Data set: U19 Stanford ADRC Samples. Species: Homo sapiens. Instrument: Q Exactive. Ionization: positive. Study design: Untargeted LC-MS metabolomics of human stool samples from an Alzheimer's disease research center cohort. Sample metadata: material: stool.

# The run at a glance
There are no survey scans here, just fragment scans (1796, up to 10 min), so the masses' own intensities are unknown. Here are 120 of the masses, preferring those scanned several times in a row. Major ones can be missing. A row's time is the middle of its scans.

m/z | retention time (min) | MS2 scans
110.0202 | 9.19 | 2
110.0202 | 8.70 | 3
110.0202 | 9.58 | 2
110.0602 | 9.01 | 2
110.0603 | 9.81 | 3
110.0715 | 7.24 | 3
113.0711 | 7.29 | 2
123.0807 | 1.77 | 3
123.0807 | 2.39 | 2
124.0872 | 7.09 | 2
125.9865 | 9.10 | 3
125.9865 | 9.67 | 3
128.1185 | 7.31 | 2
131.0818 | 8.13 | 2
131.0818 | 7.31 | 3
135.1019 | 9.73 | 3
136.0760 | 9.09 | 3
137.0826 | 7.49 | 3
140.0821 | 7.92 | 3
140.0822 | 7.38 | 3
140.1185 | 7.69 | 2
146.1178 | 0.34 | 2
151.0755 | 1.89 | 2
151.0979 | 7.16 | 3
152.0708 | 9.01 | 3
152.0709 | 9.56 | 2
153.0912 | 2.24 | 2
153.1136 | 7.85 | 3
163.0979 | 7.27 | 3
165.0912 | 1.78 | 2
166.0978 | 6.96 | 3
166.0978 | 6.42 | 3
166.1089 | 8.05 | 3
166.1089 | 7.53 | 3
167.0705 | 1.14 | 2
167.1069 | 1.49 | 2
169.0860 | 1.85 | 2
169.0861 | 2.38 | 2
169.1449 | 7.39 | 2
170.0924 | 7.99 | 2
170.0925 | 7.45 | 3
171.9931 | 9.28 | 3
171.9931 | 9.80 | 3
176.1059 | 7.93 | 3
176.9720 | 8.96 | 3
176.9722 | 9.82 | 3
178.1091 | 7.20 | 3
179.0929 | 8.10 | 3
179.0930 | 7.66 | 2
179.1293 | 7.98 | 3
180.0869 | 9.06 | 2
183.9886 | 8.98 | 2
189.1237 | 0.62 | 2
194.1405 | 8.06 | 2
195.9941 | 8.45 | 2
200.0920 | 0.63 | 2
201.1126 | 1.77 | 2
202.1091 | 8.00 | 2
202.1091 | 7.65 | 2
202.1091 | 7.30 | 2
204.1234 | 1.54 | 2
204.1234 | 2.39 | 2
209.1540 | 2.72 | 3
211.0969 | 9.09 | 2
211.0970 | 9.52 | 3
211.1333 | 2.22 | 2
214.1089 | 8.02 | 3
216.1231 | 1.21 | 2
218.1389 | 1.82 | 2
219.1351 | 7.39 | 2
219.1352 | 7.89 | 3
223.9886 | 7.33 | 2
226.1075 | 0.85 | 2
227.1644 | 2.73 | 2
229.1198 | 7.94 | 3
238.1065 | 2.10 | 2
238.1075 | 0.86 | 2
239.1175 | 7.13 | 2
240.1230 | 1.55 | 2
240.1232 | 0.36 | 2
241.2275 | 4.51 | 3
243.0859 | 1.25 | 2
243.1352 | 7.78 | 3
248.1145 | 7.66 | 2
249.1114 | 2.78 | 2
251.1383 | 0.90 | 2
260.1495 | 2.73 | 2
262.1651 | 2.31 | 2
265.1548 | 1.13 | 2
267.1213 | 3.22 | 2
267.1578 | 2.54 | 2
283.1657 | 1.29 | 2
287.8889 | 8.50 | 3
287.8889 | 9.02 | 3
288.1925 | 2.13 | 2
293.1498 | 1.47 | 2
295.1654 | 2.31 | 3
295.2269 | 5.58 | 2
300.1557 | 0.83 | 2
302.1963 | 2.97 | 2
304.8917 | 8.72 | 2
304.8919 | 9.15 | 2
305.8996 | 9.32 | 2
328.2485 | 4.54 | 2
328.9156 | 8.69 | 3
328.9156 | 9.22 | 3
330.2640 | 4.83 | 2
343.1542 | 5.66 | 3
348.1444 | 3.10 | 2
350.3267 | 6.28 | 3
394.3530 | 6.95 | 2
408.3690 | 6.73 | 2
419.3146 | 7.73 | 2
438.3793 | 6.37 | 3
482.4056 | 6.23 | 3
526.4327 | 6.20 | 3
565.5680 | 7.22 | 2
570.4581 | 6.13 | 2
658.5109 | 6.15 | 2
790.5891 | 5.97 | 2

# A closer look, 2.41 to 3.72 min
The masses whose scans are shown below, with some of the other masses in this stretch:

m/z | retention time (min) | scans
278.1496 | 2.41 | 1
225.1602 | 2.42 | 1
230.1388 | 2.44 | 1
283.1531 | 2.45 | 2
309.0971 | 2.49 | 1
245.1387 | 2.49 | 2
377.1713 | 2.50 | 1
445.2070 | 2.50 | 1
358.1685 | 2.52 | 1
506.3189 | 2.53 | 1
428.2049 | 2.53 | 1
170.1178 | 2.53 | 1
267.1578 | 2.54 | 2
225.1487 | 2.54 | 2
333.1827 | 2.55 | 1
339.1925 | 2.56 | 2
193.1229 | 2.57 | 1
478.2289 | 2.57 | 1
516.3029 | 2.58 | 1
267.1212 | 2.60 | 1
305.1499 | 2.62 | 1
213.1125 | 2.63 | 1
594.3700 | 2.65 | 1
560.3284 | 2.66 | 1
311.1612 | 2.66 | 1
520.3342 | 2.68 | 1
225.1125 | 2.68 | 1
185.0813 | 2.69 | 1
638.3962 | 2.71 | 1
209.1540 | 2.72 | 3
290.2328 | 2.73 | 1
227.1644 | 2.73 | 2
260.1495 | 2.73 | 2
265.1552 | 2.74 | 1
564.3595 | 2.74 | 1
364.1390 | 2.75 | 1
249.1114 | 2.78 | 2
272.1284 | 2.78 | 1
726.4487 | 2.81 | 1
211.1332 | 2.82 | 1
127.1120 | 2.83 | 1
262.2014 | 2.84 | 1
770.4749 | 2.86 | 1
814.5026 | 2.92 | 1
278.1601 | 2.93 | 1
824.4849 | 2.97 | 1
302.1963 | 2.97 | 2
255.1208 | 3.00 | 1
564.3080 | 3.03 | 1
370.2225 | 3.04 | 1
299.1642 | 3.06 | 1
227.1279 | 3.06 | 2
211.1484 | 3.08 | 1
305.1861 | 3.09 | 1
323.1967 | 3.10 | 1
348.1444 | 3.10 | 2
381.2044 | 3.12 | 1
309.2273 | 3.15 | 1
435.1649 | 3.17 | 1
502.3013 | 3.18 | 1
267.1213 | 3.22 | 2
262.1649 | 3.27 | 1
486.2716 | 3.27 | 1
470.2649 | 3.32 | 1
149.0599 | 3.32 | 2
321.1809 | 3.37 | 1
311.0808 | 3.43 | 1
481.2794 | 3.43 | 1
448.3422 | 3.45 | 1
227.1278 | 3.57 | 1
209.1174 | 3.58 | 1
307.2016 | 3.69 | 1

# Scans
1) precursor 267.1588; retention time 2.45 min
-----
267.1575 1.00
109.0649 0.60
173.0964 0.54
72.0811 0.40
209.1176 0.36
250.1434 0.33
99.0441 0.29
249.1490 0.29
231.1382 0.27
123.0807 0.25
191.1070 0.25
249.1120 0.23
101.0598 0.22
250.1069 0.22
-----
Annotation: Precursor loses H2O to 249.1490, 2 H2O to 231.1382. By mass alone: 123.0807 C8H11O+, 109.0649 C7H9O+, 101.0598 C5H9O2+, 99.0441 C5H7O2+, 72.0811 C4H10N+.

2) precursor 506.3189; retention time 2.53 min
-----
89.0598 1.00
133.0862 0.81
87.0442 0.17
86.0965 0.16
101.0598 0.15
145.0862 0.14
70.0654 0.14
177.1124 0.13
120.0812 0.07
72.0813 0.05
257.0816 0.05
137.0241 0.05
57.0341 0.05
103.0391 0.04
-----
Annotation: Best ion formula, uncertain: C21H48NO12+. (p = 0.68).
Chance of each structure for C21H44O12 [M+NH4]+:
- 0.09 OCCOCCOCCOCCOCCOCC(O)COCCOCCOCCOCCO (in silico)
- 0.03 OCCOCCOCCOCCOCCOCCOCCOCCOCCOCC(O)CO (in silico)
- 0.88 other
Peak formulas, by exact mass:
- 57.0341 = C3H5O+
- 87.0442 = C4H7O2+
- 89.0598 = C4H9O2+
- 101.0598 = C5H9O2+
- 103.0391 = C4H7O3+
- 133.0862 = C6H13O3+
- 137.0241 = C7H5O3+
- 145.0862 = C7H13O3+
- 177.1124 = C8H17O4+

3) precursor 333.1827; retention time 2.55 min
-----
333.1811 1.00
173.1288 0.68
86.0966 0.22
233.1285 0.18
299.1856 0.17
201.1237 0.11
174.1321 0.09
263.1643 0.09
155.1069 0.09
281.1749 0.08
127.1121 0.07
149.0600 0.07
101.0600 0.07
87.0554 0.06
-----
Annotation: Best ion formula, uncertain: C18H25N2O4+. A better scan would help confirm this. (p = 0.77).
Peak formulas, by exact mass:
- 86.0966 = C5H12N+
- 87.0554 = C3H7N2O+
- 101.0600 = C5H9O2+
- 127.1121 = C8H15O+
- 149.0600 = C9H9O2+
- 155.1069 = C9H15O2+
- 173.1288 = C8H17N2O2+
- 201.1237 = C9H17N2O3+
- 233.1285 = C13H17N2O2+
- 263.1643 = C16H23O3+
- 333.1811 = C18H25N2O4+ (precursor)

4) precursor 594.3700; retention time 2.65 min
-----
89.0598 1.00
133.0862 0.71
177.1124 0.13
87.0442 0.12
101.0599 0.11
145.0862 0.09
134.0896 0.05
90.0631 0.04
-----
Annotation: Likely formula C25H52O14 ([M+NH4]+, ion C25H56NO14+). (p = 0.97). Class: Glycerolipids.
Chance of each structure for C25H52O14 [M+NH4]+:
- 0.07 OCCOCCOCCOCCOCCOCCOCC(O)COCCOCCOCCOCCOCCO (in silico)
- 0.05 OCCOCCOCCOCCOCCOCCOCCOCCOCCOCCOCCOCC(O)CO (in silico)
- 0.04 COC(O)COCCOCCOCCOCCOCCOCCOCCOCCOCCOCCOCCO
- 0.03 OCCOCCOCCOCCOCCOCCOCCOCC(O)COCCOCCOCCOCCO (in silico)
- 0.81 other
Peak formulas, by exact mass:
- 87.0442 = C4H7O2+
- 89.0598 = C4H9O2+
- 101.0599 = C5H9O2+
- 133.0862 = C6H13O3+
- 145.0862 = C7H13O3+
- 177.1124 = C8H17O4+

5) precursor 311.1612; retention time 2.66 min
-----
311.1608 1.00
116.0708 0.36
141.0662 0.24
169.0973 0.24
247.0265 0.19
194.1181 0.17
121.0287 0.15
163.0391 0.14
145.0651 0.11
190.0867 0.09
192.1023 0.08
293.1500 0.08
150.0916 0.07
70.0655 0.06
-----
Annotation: Precursor loses H2O to 293.1500. Ranked ion formulas (unconfirmed): C15H23N2O5+, score 0.59. The first would be C15H22N2O5 as [M+H]+. If C15H23N2O5+: fragments: 293.1500 C15H21N2O4+, 194.1181 C11H16NO2+, 192.1023 C11H14NO2+, 190.0867 C11H12NO2+, 169.0973 C8H13N2O2+, 163.0391 C9H7O3+, 150.0916 C9H12NO+, 145.0651 C10H9O+, 141.0662 C6H9N2O2+, 121.0287 C7H5O2+, 116.0708 C5H10NO2+, 70.0655 C4H8N+.

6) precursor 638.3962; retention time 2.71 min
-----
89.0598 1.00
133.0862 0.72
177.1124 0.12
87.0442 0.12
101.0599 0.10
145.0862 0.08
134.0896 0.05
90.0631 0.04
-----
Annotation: Likely formula C27H56O15 ([M+NH4]+, ion C27H60NO15+). (p = 0.96). Class: Glycerolipids.
Chance of each structure for C27H56O15 [M+NH4]+:
- 0.11 OCCOCCOCCOCCOCCOCCOCCOCCOCCOCCOCCOCOCCOCCO
- 0.10 OCCOCCOCCOCCOCCOCCOCC(O)COCCOCCOCCOCCOCCOCCO (in silico)
- 0.79 other
Peak formulas, by exact mass:
- 87.0442 = C4H7O2+
- 89.0598 = C4H9O2+
- 101.0599 = C5H9O2+
- 133.0862 = C6H13O3+
- 145.0862 = C7H13O3+
- 177.1124 = C8H17O4+

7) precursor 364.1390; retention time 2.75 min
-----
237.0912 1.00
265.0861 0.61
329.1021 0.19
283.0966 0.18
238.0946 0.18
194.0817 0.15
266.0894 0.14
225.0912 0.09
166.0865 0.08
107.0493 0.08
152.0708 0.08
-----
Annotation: Likely formula C18H18O7 ([M+NH4]+, ion C18H22NO7+). (p = 0.99).
Peak formulas, by exact mass:
- 107.0493 = C7H7O+
- 152.0708 = C8H10NO2+
- 166.0865 = C9H12NO2+
- 194.0817 = C10H12NO3+
- 225.0912 = C15H13O2+
- 237.0912 = C16H13O2+
- 265.0861 = C17H13O3+
- 283.0966 = C17H15O4+
- 329.1021 = C18H17O6+

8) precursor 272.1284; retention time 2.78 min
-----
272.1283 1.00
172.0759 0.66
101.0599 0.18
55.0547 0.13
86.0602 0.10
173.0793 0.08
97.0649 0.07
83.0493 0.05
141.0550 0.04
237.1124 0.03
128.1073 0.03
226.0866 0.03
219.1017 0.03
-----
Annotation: Composition C16H18NO3+; not identified further. (p = 0.97).
Peak formulas, by exact mass:
- 55.0547 = C4H7+
- 83.0493 = C5H7O+
- 86.0602 = C4H8NO+
- 97.0649 = C6H9O+
- 101.0599 = C5H9O2+
- 141.0550 = C7H9O3+
- 172.0759 = C11H10NO+
- 219.1017 = C13H15O3+
- 226.0866 = C14H12NO2+
- 272.1283 = C16H18NO3+ (precursor)

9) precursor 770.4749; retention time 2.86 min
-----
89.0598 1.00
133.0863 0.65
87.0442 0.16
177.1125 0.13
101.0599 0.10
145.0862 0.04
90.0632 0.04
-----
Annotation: Likely formula C33H68O18 ([M+NH4]+, ion C33H72NO18+). (p = 0.90).
Chance of each structure for C33H68O18 [M+NH4]+:
- 0.13 OCCOCCOCCOCCOCCOCC(COCCOCCOCCOCCOCCO)OCCOCCOCCOCCOCCO
- 0.87 other
Peak formulas, by exact mass:
- 87.0442 = C4H7O2+
- 89.0598 = C4H9O2+
- 101.0599 = C5H9O2+
- 133.0863 = C6H13O3+
- 145.0862 = C7H13O3+
- 177.1125 = C8H17O4+

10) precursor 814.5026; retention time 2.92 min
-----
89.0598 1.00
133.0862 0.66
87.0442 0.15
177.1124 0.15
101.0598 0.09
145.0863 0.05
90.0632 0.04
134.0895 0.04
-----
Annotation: Likely formula C35H72O19 ([M+NH4]+, ion C35H76NO19+). (p = 0.90).
Chance of each structure for C35H72O19 [M+NH4]+:
- 0.08 OCCOCCOCCOCCOCCOCCOCCOCCOCCOCCOCCOCCOCCOCCOCCOCCOCC(O)CO (in silico)
- 0.05 OCCOCCOCCOCCOCC(COCCOCCOCCO)(COCCOCCOCCOCCO)COCCOCCOCCOCCO
- 0.87 other
Peak formulas, by exact mass:
- 87.0442 = C4H7O2+
- 89.0598 = C4H9O2+
- 101.0598 = C5H9O2+
- 133.0862 = C6H13O3+
- 145.0863 = C7H13O3+
- 177.1124 = C8H17O4+

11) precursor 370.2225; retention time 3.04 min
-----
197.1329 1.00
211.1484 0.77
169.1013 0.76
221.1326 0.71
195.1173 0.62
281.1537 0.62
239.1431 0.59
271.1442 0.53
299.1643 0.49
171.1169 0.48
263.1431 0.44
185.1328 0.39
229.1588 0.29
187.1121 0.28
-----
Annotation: Likely formula C19H28O6 ([M+NH4]+, ion C19H32NO6+). (p = 0.93).
Peak formulas, by exact mass:
- 169.1013 = C13H13+
- 171.1169 = C13H15+
- 185.1328 = C14H17+
- 187.1121 = C13H15O+
- 195.1173 = C15H15+
- 197.1329 = C15H17+
- 211.1484 = C16H19+
- 221.1326 = C17H17+
- 229.1588 = C16H21O+
- 239.1431 = C17H19O+
- 281.1537 = C19H21O2+
- 299.1643 = C19H23O3+

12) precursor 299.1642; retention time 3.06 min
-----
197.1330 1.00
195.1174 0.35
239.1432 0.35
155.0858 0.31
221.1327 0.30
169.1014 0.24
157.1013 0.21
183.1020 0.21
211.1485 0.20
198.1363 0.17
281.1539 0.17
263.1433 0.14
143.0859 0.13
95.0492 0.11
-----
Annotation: Composition C19H23O3+; not identified further. (p = 1.00).
Peak formulas, by exact mass:
- 95.0492 = C6H7O+
- 143.0859 = C11H11+
- 155.0858 = C12H11+
- 157.1013 = C12H13+
- 169.1014 = C13H13+
- 183.1020 = C10H15O3+
- 195.1174 = C15H15+
- 197.1330 = C15H17+
- 211.1485 = C16H19+
- 221.1327 = C17H17+
- 239.1432 = C17H19O+
- 263.1433 = C19H19O+
- 281.1539 = C19H21O2+

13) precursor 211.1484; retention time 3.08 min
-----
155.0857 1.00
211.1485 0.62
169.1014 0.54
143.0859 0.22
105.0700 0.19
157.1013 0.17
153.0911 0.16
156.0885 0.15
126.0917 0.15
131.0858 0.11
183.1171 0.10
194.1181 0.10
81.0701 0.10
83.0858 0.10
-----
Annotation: Composition C16H19+; not identified further. (p = 0.99).
Chance of each structure for C16H20O [M+H-H2O]+:
- 0.11 13-methyl-4,4-bisnor-8,11,13-podocarpatrien-3-one, Cc1ccc2c(c1)CCC1CC(=O)CCC21C
- 0.89 other
Peak formulas, by exact mass:
- 81.0701 = C6H9+
- 83.0858 = C6H11+
- 105.0700 = C8H9+
- 131.0858 = C10H11+
- 143.0859 = C11H11+
- 155.0857 = C12H11+
- 157.1013 = C12H13+
- 169.1014 = C13H13+
- 183.1171 = C14H15+
- 211.1485 = C16H19+ (precursor)

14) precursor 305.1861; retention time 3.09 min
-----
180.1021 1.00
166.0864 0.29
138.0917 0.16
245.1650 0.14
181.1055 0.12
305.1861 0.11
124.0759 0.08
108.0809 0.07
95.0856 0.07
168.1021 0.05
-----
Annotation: Composition C17H25N2O3+; not identified further. (p = 0.98).
Peak formulas, by exact mass:
- 95.0856 = C7H11+
- 108.0809 = C7H10N+
- 124.0759 = C7H10NO+
- 138.0917 = C8H12NO+
- 166.0864 = C9H12NO2+
- 168.1021 = C9H14NO2+
- 180.1021 = C10H14NO2+
- 245.1650 = C15H21N2O+
- 305.1861 = C17H25N2O3+ (precursor)

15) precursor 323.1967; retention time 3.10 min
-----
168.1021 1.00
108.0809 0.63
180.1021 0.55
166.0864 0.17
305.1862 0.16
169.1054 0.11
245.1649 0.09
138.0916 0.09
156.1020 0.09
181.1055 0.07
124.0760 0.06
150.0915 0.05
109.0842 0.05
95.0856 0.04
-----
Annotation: Best ion formula, uncertain: C17H27N2O4+. (p = 0.64).
Peak formulas, by exact mass:
- 95.0856 = C7H11+
- 108.0809 = C7H10N+
- 124.0760 = C7H10NO+
- 138.0916 = C8H12NO+
- 150.0915 = C9H12NO+
- 156.1020 = C8H14NO2+
- 166.0864 = C9H12NO2+
- 168.1021 = C9H14NO2+
- 180.1021 = C10H14NO2+
- 245.1649 = C15H21N2O+
- 305.1862 = C17H25N2O3+

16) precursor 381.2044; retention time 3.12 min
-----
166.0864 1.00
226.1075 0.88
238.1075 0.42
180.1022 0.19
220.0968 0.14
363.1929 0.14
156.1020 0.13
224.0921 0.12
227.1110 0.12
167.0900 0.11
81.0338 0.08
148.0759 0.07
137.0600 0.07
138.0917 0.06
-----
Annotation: Precursor loses H2O to 363.1929. By mass alone: 156.1020 C8H14NO2+, 138.0917 C8H12NO+, 137.0600 C8H9O2+, 81.0338 C5H5O+.

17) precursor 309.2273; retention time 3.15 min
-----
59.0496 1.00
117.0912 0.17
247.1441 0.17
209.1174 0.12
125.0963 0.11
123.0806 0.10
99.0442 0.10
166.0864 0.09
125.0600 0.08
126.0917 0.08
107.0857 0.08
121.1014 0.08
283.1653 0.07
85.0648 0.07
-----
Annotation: Likely formula C15H32O6 ([M+H]+, ion C15H33O6+). (p = 0.95).
Chance of each structure for C15H32O6 [M+H]+:
- 0.20 PPG (5), CC(O)COC(C)COC(C)COC(C)COC(C)CO
- 0.80 other
Peak formulas, by exact mass:
- 59.0496 = C3H7O+
- 85.0648 = C5H9O+
- 99.0442 = C5H7O2+
- 107.0857 = C8H11+
- 117.0912 = C6H13O2+
- 121.1014 = C9H13+
- 123.0806 = C8H11O+
- 125.0600 = C7H9O2+
- 125.0963 = C8H13O+

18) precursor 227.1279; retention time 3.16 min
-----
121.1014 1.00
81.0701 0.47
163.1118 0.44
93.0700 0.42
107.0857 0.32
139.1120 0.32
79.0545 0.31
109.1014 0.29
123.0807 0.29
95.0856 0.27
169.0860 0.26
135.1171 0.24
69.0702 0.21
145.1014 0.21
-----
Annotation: Composition C12H19O4+; not identified further. (p = 1.00).
Peak formulas, by exact mass:
- 69.0702 = C5H9+
- 79.0545 = C6H7+
- 81.0701 = C6H9+
- 93.0700 = C7H9+
- 95.0856 = C7H11+
- 107.0857 = C8H11+
- 109.1014 = C8H13+
- 121.1014 = C9H13+
- 123.0807 = C8H11O+
- 135.1171 = C10H15+
- 139.1120 = C9H15O+
- 145.1014 = C11H13+
- 163.1118 = C11H15O+
- 169.0860 = C9H13O3+

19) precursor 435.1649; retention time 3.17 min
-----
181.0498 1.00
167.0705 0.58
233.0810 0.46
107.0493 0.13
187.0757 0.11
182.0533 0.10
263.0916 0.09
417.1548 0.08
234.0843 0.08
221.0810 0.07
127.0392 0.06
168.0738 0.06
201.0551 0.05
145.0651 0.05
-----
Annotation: Likely formula C22H26O9 ([M+H]+, ion C22H27O9+). (p = 0.98).
Chance of each structure for C22H26O9 [M+H]+:
- 0.45 Ciwujiatone, COc1cc(C(=O)C2COC(c3cc(OC)c(O)c(OC)c3)C2CO)cc(OC)c1O
- 0.03 COc1cc(C2OCC3C2COC3(O)c2cc(OC)c(O)c(OC)c2)cc(OC)c1O (in silico)
- 0.52 other
Peak formulas, by exact mass:
- 107.0493 = C7H7O+
- 127.0392 = C6H7O3+
- 145.0651 = C10H9O+
- 167.0705 = C9H11O3+
- 181.0498 = C9H9O4+
- 187.0757 = C12H11O2+
- 201.0551 = C12H9O3+
- 221.0810 = C12H13O4+
- 233.0810 = C13H13O4+
- 263.0916 = C14H15O5+
- 417.1548 = C22H25O8+

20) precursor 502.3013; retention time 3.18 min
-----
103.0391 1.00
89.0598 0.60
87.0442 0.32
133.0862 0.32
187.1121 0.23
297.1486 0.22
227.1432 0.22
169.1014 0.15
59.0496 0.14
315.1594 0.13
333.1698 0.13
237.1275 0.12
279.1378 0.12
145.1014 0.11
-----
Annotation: Likely formula C25H40O9 ([M+NH4]+, ion C25H44NO9+). (p = 0.94).
Peak formulas, by exact mass:
- 59.0496 = C3H7O+
- 87.0442 = C4H7O2+
- 89.0598 = C4H9O2+
- 103.0391 = C4H7O3+
- 133.0862 = C6H13O3+
- 145.1014 = C11H13+
- 169.1014 = C13H13+
- 187.1121 = C13H15O+
- 227.1432 = C16H19O+
- 237.1275 = C17H17O+

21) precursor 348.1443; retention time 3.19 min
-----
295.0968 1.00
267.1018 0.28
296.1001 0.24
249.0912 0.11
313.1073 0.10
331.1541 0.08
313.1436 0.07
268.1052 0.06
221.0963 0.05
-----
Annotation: Likely formula C18H18O6 ([M+NH4]+, ion C18H22NO6+). (p = 0.97).
Chance of each structure for C18H18O6 [M+NH4]+:
- 0.21 O=C(O)CCc1ccc(O)c(-c2cc(CCC(=O)O)ccc2O)c1
- 0.05 2,2-bis(3-hydroxyphenyl)hexanedioic acid, O=C(O)CCCC(C(=O)O)(c1cccc(O)c1)c1cccc(O)c1
- 0.74 other
Peak formulas, by exact mass:
- 221.0963 = C16H13O+
- 249.0912 = C17H13O2+
- 267.1018 = C17H15O3+
- 295.0968 = C18H15O4+
- 313.1073 = C18H17O5+

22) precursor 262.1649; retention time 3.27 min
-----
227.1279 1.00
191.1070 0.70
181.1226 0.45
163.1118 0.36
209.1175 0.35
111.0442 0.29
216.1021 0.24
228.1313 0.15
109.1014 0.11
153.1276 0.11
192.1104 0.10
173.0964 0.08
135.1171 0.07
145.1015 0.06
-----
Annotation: Likely formula C12H20O5 ([M+NH4]+, ion C12H24NO5+). (p = 0.99).
Peak formulas, by exact mass:
- 109.1014 = C8H13+
- 111.0442 = C6H7O2+
- 135.1171 = C10H15+
- 145.1015 = C11H13+
- 153.1276 = C10H17O+
- 163.1118 = C11H15O+
- 173.0964 = C12H13O+
- 181.1226 = C11H17O2+
- 191.1070 = C12H15O2+
- 209.1175 = C12H17O3+
- 227.1279 = C12H19O4+

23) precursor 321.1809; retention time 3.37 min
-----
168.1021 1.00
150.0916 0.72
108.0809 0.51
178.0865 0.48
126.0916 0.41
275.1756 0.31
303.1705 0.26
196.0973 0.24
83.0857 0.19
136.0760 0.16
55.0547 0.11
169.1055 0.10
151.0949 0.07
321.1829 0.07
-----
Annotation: Likely formula C17H24N2O4 ([M+H]+, ion C17H25N2O4+). (p = 0.92).
Peak formulas, by exact mass:
- 55.0547 = C4H7+
- 83.0857 = C6H11+
- 108.0809 = C7H10N+
- 126.0916 = C7H12NO+
- 136.0760 = C8H10NO+
- 150.0916 = C9H12NO+
- 168.1021 = C9H14NO2+
- 178.0865 = C10H12NO2+
- 196.0973 = C10H14NO3+
- 275.1756 = C16H23N2O2+
- 303.1705 = C17H23N2O3+
- 321.1829 = C17H25N2O4+ (precursor)

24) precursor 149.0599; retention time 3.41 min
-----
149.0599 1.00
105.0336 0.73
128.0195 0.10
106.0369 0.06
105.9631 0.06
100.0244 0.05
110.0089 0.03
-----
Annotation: Likely formula C9H8O2 ([M+H]+, ion C9H9O2+). (p = 0.96).
Chance of each structure for C9H8O2 [M+H]+:
- 0.13 Vinyl benzoate, C=COC(=O)c1ccccc1
- 0.05 4,5-dihydrochromen-8-one, O=C1C=CCC2=C1OC=CC2
- 0.82 other
Peak formulas, by exact mass:
- 105.0336 = C7H5O+
- 149.0599 = C9H9O2+ (precursor)

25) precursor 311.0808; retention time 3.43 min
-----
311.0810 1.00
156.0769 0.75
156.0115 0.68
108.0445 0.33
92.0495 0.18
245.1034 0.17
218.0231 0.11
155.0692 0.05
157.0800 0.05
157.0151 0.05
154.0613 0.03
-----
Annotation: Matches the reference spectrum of Sulfadimethoxine. Formula C12H14N4O4S, ion [M+H]+, structure COc1cc(NS(=O)(=O)c2ccc(N)cc2)nc(OC)n1. The spectrum does not separate it from Sulfadoxine (COc1ncnc(NS(=O)(=O)c2ccc(N)cc2)c1OC).
Peak formulas, by exact mass:
- 92.0495 = C6H6N+
- 108.0445 = C6H6NO+
- 154.0613 = C6H8N3O2+
- 156.0115 = C6H6NO2S+
- 156.0769 = C6H10N3O2+
- 218.0231 = C6H8N3O4S+
- 245.1034 = C12H13N4O2+
- 311.0810 = C12H15N4O4S+ (precursor)

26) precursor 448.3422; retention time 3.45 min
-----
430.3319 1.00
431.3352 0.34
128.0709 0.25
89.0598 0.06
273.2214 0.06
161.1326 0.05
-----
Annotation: Composition C27H46NO4+; not identified further. (p = 1.00). Class: Steroids and steroid derivatives.
Peak formulas, by exact mass:
- 128.0709 = C6H10NO2+
- 161.1326 = C12H17+
- 273.2214 = C19H29O+
- 430.3319 = C27H44NO3+

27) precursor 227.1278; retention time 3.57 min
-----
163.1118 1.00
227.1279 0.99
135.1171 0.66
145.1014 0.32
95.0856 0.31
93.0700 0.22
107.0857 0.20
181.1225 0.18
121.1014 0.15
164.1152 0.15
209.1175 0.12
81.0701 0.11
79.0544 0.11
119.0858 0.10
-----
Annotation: Likely formula C12H18O4 ([M+H]+, ion C12H19O4+). (p = 0.92).
Peak formulas, by exact mass:
- 79.0544 = C6H7+
- 81.0701 = C6H9+
- 93.0700 = C7H9+
- 95.0856 = C7H11+
- 107.0857 = C8H11+
- 119.0858 = C9H11+
- 121.1014 = C9H13+
- 135.1171 = C10H15+
- 145.1014 = C11H13+
- 163.1118 = C11H15O+
- 181.1225 = C11H17O2+
- 209.1175 = C12H17O3+
- 227.1279 = C12H19O4+ (precursor)

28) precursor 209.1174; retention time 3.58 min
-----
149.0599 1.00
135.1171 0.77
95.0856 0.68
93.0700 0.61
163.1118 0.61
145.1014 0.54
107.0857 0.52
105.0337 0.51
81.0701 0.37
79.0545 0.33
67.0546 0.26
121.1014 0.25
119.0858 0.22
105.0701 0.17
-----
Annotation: Comes out with scan 27, and together they fit one molecule, C12H18O4, as [M+H]+ there and [M+H-H2O]+ here. The ion is then C12H17O3+.
Peak formulas, by exact mass:
- 67.0546 = C5H7+
- 79.0545 = C6H7+
- 81.0701 = C6H9+
- 93.0700 = C7H9+
- 95.0856 = C7H11+
- 105.0337 = C7H5O+
- 105.0701 = C8H9+
- 107.0857 = C8H11+
- 119.0858 = C9H11+
- 121.1014 = C9H13+
- 135.1171 = C10H15+
- 145.1014 = C11H13+
- 149.0599 = C9H9O2+
- 163.1118 = C11H15O+

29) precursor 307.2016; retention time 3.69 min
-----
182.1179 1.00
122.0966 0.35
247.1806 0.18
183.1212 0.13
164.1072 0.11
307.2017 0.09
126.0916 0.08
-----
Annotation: Best ion formula, uncertain: C17H27N2O3+. (p = 0.51).
Peak formulas, by exact mass:
- 122.0966 = C8H12N+
- 126.0916 = C7H12NO+
- 164.1072 = C10H14NO+
- 182.1179 = C10H16NO2+
- 247.1806 = C15H23N2O+
- 307.2017 = C17H27N2O3+ (precursor)

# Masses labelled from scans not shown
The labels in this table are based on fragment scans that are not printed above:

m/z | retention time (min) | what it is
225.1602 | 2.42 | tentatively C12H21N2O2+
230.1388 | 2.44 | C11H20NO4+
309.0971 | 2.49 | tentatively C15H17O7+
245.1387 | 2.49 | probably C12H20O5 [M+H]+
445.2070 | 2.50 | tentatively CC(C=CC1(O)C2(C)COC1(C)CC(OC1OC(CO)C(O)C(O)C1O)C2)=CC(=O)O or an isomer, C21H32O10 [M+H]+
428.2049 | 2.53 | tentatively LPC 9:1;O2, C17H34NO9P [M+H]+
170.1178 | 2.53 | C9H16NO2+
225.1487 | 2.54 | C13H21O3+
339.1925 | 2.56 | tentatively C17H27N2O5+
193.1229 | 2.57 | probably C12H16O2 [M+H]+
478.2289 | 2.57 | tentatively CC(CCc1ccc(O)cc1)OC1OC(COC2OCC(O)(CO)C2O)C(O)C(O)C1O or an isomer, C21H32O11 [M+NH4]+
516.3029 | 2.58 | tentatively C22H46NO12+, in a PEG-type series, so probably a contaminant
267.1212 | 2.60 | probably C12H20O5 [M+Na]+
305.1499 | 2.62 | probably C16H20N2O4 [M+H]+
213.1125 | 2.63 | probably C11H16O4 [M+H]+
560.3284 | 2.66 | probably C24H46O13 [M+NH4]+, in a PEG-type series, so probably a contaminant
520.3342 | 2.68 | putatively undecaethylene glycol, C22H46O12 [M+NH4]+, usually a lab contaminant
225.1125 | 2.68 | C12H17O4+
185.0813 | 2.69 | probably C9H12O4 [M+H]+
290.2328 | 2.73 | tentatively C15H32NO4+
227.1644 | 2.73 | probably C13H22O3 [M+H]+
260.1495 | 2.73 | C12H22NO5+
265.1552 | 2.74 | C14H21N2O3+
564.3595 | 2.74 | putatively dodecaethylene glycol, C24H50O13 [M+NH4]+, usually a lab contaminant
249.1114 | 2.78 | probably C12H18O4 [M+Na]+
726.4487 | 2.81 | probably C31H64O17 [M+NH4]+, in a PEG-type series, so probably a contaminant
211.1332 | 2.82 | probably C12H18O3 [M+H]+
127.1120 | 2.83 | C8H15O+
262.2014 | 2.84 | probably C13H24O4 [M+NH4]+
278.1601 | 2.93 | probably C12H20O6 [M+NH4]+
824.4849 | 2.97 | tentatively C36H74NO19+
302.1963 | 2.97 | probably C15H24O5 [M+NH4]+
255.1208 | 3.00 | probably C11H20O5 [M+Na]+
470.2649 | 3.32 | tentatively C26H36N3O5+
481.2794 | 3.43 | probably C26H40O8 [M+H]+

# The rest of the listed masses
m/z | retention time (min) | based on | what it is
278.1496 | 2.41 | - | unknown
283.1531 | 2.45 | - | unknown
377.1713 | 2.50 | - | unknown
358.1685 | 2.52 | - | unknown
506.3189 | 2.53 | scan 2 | tentatively C21H48NO12+, in a PEG-type series, so probably a contaminant
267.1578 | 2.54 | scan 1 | unknown
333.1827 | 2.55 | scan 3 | tentatively C18H25N2O4+
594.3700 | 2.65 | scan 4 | probably C25H52O14 [M+NH4]+, in a PEG-type series, so probably a contaminant
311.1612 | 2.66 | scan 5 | unknown
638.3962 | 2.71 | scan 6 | probably C27H56O15 [M+NH4]+, in a PEG-type series, so probably a contaminant
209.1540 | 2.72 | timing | probably [M+H-H2O]+ of the molecule that gives 227.1644 (C13H22O3)
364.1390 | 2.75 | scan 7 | probably C18H18O7 [M+NH4]+
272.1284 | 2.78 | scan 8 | C16H18NO3+
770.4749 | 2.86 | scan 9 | probably C33H68O18 [M+NH4]+, in a PEG-type series, so probably a contaminant
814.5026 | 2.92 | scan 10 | probably C35H72O19 [M+NH4]+, in a PEG-type series, so probably a contaminant
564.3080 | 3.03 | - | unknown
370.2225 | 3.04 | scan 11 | probably C19H28O6 [M+NH4]+
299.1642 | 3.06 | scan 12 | C19H23O3+
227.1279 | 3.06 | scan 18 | C12H19O4+
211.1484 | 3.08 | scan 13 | C16H19+
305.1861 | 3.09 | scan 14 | C17H25N2O3+
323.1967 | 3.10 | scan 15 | tentatively C17H27N2O4+
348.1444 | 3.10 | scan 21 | probably C18H18O6 [M+NH4]+
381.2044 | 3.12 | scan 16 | unknown
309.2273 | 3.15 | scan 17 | probably C15H32O6 [M+H]+
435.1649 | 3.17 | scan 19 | probably C22H26O9 [M+H]+
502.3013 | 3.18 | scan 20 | probably C25H40O9 [M+NH4]+
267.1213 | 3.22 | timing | probably [M+Na]+ of the molecule that gives 262.1649 (C12H20O5)
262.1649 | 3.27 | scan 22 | probably C12H20O5 [M+NH4]+
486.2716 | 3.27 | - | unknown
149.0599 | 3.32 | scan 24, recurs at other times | probably C9H8O2 [M+H]+ (perhaps background, or a peak's tail)
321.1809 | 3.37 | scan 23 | probably C17H24N2O4 [M+H]+
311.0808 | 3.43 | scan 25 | putatively Sulfadimethoxine or an isomer, C12H14N4O4S [M+H]+, often an added standard
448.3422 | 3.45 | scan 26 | C27H46NO4+
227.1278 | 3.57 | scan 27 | probably C12H18O4 [M+H]+
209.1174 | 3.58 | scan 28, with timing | probably [M+H-H2O]+ of the molecule that gives 227.1278 (C12H18O4)
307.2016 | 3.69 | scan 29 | tentatively C17H27N2O3+

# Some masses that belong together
- At 2.73 min, 2 masses probably come from one molecule, C13H22O3: 227.1644 [M+H]+ and 209.1540 [M+H-H2O]+.
- At 3.27 min, 2 masses probably come from one molecule, C12H20O5: 262.1649 [M+NH4]+ and 267.1213 [M+Na]+.
- At 3.57 min, 2 masses probably come from one molecule, C12H18O4: 227.1278 [M+H]+ and 209.1174 [M+H-H2O]+.